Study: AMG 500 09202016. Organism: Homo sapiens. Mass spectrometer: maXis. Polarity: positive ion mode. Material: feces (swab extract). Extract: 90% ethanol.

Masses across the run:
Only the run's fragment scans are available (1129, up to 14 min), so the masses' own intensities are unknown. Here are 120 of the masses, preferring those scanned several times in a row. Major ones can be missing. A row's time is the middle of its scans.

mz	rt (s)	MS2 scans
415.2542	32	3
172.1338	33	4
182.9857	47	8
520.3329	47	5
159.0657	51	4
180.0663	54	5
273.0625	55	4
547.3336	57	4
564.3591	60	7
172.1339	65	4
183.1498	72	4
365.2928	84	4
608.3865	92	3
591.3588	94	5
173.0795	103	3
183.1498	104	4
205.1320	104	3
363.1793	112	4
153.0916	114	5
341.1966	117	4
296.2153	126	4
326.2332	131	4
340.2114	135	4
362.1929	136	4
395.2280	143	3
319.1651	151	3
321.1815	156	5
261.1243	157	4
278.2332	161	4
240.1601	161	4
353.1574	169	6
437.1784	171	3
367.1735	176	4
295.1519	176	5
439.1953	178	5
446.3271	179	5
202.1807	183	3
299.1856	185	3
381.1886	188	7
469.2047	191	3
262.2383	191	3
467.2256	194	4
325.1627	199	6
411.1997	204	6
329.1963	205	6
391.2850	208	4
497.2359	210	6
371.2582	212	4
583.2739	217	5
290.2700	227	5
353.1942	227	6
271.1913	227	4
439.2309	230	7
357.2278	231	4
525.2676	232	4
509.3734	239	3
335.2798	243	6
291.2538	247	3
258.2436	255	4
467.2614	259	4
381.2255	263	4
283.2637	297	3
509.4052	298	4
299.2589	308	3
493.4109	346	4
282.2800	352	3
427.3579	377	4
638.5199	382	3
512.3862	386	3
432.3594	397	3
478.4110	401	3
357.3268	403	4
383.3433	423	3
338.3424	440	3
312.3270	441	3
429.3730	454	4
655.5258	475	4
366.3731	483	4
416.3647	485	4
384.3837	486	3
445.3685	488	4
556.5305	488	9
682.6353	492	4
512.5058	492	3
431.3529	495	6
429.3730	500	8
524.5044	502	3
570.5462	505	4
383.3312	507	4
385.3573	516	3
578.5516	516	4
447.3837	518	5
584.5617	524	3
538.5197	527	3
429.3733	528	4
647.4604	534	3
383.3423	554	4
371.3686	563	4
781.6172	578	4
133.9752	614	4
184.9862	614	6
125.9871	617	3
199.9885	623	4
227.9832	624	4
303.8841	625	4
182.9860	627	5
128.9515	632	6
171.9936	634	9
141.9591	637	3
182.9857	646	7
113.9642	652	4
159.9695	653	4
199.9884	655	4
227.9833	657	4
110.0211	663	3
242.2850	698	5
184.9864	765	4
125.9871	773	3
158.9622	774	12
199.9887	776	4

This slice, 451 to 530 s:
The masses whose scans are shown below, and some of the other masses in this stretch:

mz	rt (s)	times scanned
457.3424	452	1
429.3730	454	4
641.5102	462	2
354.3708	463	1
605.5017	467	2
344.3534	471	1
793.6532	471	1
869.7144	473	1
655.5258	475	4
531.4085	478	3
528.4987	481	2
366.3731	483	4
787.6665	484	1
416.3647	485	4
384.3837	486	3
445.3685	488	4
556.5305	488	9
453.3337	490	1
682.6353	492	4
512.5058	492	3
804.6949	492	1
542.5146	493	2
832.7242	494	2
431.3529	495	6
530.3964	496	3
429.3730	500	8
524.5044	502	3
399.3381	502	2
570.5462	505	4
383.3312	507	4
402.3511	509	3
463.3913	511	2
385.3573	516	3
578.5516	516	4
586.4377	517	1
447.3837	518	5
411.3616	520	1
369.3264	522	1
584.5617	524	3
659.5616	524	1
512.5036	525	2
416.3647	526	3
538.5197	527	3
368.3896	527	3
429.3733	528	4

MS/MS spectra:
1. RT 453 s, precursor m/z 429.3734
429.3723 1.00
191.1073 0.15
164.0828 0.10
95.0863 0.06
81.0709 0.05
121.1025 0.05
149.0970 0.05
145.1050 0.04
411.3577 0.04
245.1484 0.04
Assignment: Composition C29H49O2+; not identified further.

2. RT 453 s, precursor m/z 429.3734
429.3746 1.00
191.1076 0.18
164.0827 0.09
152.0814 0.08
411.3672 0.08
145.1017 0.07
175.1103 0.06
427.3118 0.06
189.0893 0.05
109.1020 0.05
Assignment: Composition C29H49O2+; not identified further.

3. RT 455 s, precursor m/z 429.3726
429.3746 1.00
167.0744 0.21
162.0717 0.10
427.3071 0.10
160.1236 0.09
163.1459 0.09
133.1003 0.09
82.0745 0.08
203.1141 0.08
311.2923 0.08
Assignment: Tentative composition C29H49O2+.

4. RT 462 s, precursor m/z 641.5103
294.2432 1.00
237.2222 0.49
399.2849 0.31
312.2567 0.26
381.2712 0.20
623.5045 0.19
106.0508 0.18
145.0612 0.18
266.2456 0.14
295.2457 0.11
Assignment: C36H69N2O7+; most likely C36H68N2O7 as [M+H]+. No structure assigned. Class: Carboxylic acids and derivatives.
Candidates for C36H68N2O7 [M+H]+, with the chance of each: Topostin D (D640), CCCCCCCCCCCCCC(CC(=O)NCC(=O)NC(CO)C(=O)O)OC(=O)CCCCCCCCCCCC(C)C (0.14) | CC(C)CCCCCCCCCCCC(=O)OC(CCCCCCCCCCC(C)C)CC(=O)NCC(=O)NC(CO)C(=O)O (0.14) | NAGlySer 15:0/16:0, CCCCCCCCCCCCCCC(=O)OC(CCCCCCCC)CCCCCCC(=O)NCC(=O)NC(CO)C(=O)O (0.04) | something else (0.68)

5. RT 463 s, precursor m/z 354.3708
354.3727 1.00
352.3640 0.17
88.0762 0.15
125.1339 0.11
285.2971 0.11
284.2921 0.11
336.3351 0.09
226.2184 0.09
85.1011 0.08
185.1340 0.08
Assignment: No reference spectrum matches. No formula scored well. By mass alone: 125.1339 C9H17+, 88.0762 C4H10NO+, 85.1011 C6H13+.

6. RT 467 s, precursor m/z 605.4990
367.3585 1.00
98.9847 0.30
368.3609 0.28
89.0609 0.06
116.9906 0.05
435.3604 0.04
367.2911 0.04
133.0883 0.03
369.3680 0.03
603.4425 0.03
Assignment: C34H69O8+; most likely C34H68O8 as [M+H]+. No structure assigned. Class: Fatty Acyls.
Candidates for C34H68O8 [M+H]+, with the chance of each: CCCCCCCCCCCCCCCCCCCCCC(=O)OCCOCCOCCOCCOCCOCCO (in silico) (0.20) | something else (0.80)

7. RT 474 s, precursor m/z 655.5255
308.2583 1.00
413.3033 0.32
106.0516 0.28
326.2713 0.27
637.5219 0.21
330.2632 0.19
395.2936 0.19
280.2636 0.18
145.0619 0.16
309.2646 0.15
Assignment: Fragment formulas: 413.3033 C22H41N2O5+, 395.2936 C22H39N2O4+, 326.2713 C19H36NO3+. C37H71N2O7+; most likely C37H70N2O7 as [M+H]+. No structure assigned.

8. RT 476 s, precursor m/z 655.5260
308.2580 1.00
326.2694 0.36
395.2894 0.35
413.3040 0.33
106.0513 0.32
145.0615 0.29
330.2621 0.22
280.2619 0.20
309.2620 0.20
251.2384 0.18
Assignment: Assigned product ions: 413.3040 C22H41N2O5+, 326.2694 C19H36NO3+, 145.0615 C5H9N2O3+, 106.0513 C3H8NO3+. C37H71N2O7+; most likely C37H70N2O7 as [M+H]+. No structure assigned. Class: Carboxylic acids and derivatives.
Candidates for C37H70N2O7 [M+H]+, with the chance of each: CC(C)CCCCCCCCCCCC(=O)OC(CCCCCCCCCCCC(C)C)CC(=O)NCC(=O)NC(CO)C(=O)O (0.45) | NAGlySer 15:0/17:0, CCCCCCCCCCCCCCC(=O)OC(CCCCCCCC)CCCCCCCC(=O)NCC(=O)NC(CO)C(=O)O (0.07) | something else (0.48)

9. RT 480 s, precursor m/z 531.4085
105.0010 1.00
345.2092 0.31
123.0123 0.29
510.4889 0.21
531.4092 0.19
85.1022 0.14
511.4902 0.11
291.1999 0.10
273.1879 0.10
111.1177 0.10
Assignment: Peaks explained: 123.0123 C3H7O3S+, 105.0010 C3H5O2S+, 85.1022 C6H13+. [M+H]+ of C30H58O5S; probably CCCCCCCCCCCCOC(=O)CCSCCC(=O)OCCCCCCC(O)CCCCC or a near isomer. Class: Carboxylic acids and derivatives.

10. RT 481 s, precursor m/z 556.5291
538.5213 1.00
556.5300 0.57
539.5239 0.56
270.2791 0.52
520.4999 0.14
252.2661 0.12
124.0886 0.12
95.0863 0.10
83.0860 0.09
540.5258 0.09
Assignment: Composition C34H70NO4+; not identified further. A better scan would help confirm this.

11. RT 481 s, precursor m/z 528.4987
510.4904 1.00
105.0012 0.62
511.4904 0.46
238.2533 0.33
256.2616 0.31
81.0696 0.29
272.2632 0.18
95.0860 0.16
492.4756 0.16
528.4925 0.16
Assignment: Assigned product ions: 510.4904 C32H64NO3+, 238.2533 C16H32N+, 95.0860 C7H11+, 81.0696 C6H9+. Probably Cer 32:0;O3, C32H65NO4, as [M+H]+.

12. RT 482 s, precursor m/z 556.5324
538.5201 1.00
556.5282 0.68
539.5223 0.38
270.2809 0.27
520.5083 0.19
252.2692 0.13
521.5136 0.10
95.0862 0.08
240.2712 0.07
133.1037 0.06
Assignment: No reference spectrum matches. No formula scored well. By mass alone: 95.0862 C7H11+.

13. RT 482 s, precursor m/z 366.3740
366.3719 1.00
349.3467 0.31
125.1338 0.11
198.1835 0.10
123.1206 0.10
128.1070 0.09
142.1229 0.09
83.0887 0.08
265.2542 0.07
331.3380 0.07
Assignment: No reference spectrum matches. No formula scored well. Mass differences fit H2O + NH3 to 331.3380. By mass alone: 125.1338 C9H17+.

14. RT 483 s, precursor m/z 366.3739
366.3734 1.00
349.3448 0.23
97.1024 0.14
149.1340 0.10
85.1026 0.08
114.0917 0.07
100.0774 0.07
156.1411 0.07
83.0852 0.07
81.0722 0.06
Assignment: Fragments: 149.1340 C11H17+, 114.0917 C6H12NO+, 97.1024 C7H13+, 85.1026 C6H13+, 83.0852 C6H11+. Composition C24H48NO+; not identified further.

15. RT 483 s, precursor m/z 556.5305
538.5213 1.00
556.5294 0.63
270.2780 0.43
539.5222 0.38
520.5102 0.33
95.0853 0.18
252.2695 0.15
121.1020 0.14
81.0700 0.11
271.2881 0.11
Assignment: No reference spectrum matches. No formula scored well. Mass differences fit H2O to 538.5213, 2 H2O to 520.5102. By mass alone: 121.1020 C9H13+, 95.0853 C7H11+, 81.0700 C6H9+.

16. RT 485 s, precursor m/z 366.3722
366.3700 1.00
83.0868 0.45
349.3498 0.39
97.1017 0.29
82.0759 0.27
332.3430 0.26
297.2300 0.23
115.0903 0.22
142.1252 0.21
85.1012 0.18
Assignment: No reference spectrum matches. Tentative formulas, best first: C24H48NO+, score 0.26. By mass alone: 97.1017 C7H13+, 85.1012 C6H13+, 83.0868 C6H11+.

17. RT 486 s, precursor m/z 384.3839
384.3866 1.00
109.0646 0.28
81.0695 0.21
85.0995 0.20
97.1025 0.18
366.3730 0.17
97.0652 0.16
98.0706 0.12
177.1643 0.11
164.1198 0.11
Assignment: Fragments: 366.3730 C24H48NO+, 109.0646 C7H9O+, 97.1025 C7H13+, 81.0695 C6H9+. Composition C24H50NO2+; not identified further.

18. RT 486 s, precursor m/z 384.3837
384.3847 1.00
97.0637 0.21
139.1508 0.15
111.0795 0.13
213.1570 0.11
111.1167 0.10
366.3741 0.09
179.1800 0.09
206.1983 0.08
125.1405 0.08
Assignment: Tentative composition C24H50NO2+.

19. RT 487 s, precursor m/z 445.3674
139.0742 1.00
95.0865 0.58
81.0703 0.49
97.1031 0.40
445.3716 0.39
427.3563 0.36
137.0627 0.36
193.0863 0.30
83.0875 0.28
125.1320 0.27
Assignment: Tentative composition C29H49O3+.

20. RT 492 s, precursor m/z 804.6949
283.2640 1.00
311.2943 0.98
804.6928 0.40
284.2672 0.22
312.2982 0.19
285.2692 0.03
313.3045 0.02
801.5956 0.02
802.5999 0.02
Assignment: Tentative composition C46H94NO9+. This ion alone may not settle the call.

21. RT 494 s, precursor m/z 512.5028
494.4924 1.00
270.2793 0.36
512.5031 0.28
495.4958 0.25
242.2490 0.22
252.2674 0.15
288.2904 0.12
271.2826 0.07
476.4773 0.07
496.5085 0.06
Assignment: Composition C32H66NO3+; not identified further. A better scan would help confirm this.

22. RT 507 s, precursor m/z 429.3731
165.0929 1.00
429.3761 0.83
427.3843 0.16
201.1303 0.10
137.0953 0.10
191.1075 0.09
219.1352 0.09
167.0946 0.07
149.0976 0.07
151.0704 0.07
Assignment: Fragments: 191.1075 C12H15O2+, 149.0976 C10H13O+. Composition C29H49O2+; not identified further. Much of the strong signal is not assigned to this ion.

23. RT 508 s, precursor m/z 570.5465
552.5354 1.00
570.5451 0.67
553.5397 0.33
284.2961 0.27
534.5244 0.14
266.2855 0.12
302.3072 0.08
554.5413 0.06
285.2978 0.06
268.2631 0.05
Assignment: Peaks explained: 552.5354 C35H70NO3+, 302.3072 C18H40NO2+, 284.2961 C18H38NO+, 266.2855 C18H36N+. Tentatively the lipid Cer 35:0;O3 (C35H71NO4, [M+H]+).

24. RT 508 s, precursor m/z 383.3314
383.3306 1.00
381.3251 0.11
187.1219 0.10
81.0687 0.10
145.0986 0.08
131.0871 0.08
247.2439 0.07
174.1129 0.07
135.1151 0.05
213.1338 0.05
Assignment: Tentative composition C27H43O+.

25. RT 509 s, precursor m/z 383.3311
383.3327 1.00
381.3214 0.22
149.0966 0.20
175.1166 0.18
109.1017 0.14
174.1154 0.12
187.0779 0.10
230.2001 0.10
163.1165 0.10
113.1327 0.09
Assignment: Tentative composition C27H43O+. A better scan would help confirm this.

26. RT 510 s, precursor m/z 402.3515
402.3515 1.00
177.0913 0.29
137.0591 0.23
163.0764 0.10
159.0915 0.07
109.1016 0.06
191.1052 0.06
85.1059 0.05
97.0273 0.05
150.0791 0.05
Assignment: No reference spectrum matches. No formula scored well. By mass alone: 109.1016 C8H13+.

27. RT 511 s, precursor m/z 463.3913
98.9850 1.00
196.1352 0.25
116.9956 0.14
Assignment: Tentative composition C26H56O4P+. A better scan would help confirm this.

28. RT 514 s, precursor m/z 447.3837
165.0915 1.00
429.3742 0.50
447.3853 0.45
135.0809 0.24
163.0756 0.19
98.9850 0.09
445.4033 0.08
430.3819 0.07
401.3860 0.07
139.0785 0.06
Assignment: C29H51O3+; most likely C29H50O3 as [M+H]+. No structure assigned. Class: Prenol lipids.
Candidates for C29H50O3 [M+H]+, with the chance of each: Tocopherylquinone, CC1=C(C)C(=O)C(CCC(C)(O)CCCC(C)CCCC(C)CCCC(C)C)=C(C)C1=O (0.25) | Cc1c(O)c(C)c2c(c1CO)OC(C)(CCCC(C)CCCC(C)CCCC(C)C)CC2 (0.18) | Cc1c(C)c2c(c(C)c1O)CCC(C)(CCCC(C)CC(O)CC(C)CCCC(C)C)O2 (0.09) | 13-hydroxy-alpha-tocopherol, Cc1c(C)c2c(c(C)c1O)CCC(C)(CCCC(C)CCCC(C)CCCC(C)CO)O2 (0.08) | Cc1c(C)c2c(c(C)c1O)CCC(C)(CCCC(C)CCCC(C)CCC(O)C(C)C)O2 (0.05) | something else (0.35)

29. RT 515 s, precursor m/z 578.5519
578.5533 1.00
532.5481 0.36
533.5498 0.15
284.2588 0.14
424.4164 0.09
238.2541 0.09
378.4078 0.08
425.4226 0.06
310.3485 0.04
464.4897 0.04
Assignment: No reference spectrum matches. No formula scored well. Mass differences fit CH2O2 to 532.5481.

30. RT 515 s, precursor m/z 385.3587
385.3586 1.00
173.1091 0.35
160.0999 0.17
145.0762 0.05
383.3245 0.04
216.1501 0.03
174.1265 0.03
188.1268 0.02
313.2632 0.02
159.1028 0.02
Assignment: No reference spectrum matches. Tentative formulas, best first: C26H45N2+, score 0.42. By mass alone: 159.1028 C8H15O3+, 145.0762 C9H9N2+.

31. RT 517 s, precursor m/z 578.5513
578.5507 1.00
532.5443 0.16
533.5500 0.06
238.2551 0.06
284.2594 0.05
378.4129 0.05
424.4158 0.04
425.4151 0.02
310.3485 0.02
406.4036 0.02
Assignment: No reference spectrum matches. No formula scored well.

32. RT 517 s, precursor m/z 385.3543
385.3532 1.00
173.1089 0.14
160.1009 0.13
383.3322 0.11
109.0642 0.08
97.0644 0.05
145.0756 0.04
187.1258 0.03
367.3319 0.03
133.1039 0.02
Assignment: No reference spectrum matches. No formula scored well.

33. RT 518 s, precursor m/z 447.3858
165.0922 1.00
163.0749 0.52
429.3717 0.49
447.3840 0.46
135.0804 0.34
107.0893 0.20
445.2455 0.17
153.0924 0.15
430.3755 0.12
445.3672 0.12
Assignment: Composition C29H51O3+; not identified further. A better scan would help confirm this.

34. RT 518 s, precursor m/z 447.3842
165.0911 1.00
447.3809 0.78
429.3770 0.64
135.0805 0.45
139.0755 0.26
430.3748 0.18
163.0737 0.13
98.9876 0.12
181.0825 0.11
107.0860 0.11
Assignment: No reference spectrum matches. Tentative formulas, best first: C29H51O3+, score 0.96. If right, neutral C29H50O3, [M+H]+. If C29H51O3+: assigned ions: 429.3770 C29H49O2+, 165.0911 C10H13O2+, 139.0755 C8H11O2+, 135.0805 C9H11O+.

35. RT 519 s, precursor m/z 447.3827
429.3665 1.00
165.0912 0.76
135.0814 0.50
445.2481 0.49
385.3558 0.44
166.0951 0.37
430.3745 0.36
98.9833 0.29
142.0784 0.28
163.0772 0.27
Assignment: Tentative composition C29H51O3+.

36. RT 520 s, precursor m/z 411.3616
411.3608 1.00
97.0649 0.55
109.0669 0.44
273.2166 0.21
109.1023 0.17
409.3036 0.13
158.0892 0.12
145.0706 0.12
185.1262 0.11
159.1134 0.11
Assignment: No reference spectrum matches. No formula scored well. By mass alone: 109.1023 C8H13+.

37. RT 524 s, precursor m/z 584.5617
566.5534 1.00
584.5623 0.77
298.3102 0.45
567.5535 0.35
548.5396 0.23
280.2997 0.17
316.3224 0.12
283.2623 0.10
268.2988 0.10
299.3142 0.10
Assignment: Composition C36H74NO4+; not identified further. A better scan would help confirm this.

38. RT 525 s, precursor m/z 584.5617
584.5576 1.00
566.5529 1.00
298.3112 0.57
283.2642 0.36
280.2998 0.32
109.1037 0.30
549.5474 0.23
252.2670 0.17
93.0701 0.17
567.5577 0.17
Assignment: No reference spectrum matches. Tentative formulas, best first: C36H74NO4+, score 0.93. If right, neutral C36H73NO4, [M+H]+. If C36H74NO4+: peaks explained: 566.5529 C36H72NO3+, 298.3112 C19H40NO+, 283.2642 C18H35O2+, 93.0701 C7H9+. Mass differences fit H2O to 566.5529.

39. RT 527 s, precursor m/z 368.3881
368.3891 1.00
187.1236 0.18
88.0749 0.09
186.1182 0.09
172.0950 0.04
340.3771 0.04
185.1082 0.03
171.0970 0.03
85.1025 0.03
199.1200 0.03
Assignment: Tentative composition C24H50NO+. A better scan would help confirm this.

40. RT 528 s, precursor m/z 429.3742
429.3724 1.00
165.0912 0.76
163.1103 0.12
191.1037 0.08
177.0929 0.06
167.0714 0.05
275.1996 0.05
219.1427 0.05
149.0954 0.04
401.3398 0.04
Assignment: Composition C29H49O2+; not identified further. A better scan would help confirm this.

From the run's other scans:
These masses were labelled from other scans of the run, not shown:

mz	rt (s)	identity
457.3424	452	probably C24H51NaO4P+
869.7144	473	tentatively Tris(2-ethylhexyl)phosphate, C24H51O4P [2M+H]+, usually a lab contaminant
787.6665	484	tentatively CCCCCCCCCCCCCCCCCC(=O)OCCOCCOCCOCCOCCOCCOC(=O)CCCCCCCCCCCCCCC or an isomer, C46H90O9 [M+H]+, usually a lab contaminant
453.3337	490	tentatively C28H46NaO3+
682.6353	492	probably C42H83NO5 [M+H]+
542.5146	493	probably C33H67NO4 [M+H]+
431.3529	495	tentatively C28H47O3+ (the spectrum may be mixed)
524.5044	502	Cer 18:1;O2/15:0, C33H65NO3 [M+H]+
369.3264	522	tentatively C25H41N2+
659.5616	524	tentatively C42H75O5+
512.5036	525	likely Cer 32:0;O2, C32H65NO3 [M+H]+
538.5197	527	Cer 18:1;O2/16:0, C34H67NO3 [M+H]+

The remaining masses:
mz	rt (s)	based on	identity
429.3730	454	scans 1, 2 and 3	probably C29H49O2+
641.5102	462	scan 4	probably C36H68N2O7 [M+H]+
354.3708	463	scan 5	unknown
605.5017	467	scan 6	probably C34H68O8 [M+H]+
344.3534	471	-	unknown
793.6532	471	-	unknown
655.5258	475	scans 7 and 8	probably C37H70N2O7 [M+H]+
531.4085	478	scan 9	likely CCCCCCCCCCCCOC(=O)CCSCCC(=O)OCCCCCCC(O)CCCCC or an isomer, C30H58O5S [M+H]+, usually a lab contaminant
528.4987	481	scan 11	likely Cer 32:0;O3, C32H65NO4 [M+H]+
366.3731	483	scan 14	probably C24H48NO+
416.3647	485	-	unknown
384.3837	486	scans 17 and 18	probably C24H50NO2+
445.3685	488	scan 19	tentatively C29H49O3+
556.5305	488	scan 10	probably C34H70NO4+
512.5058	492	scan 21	probably C32H66NO3+
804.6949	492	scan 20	tentatively C46H94NO9+
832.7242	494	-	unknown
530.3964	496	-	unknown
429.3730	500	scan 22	probably C29H49O2+ (the spectrum may be mixed)
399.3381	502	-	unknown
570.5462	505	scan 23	tentatively Cer 35:0;O3, C35H71NO4 [M+H]+
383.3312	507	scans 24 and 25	tentatively C27H43O+
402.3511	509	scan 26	unknown
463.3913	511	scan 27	tentatively C26H56O4P+
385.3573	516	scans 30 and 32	unknown
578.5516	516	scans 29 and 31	unknown
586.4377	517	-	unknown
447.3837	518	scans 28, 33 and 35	probably C29H50O3 [M+H]+
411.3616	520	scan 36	unknown
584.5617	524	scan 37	probably C36H74NO4+
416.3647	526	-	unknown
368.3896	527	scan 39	tentatively C24H50NO+
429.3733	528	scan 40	probably C29H49O2+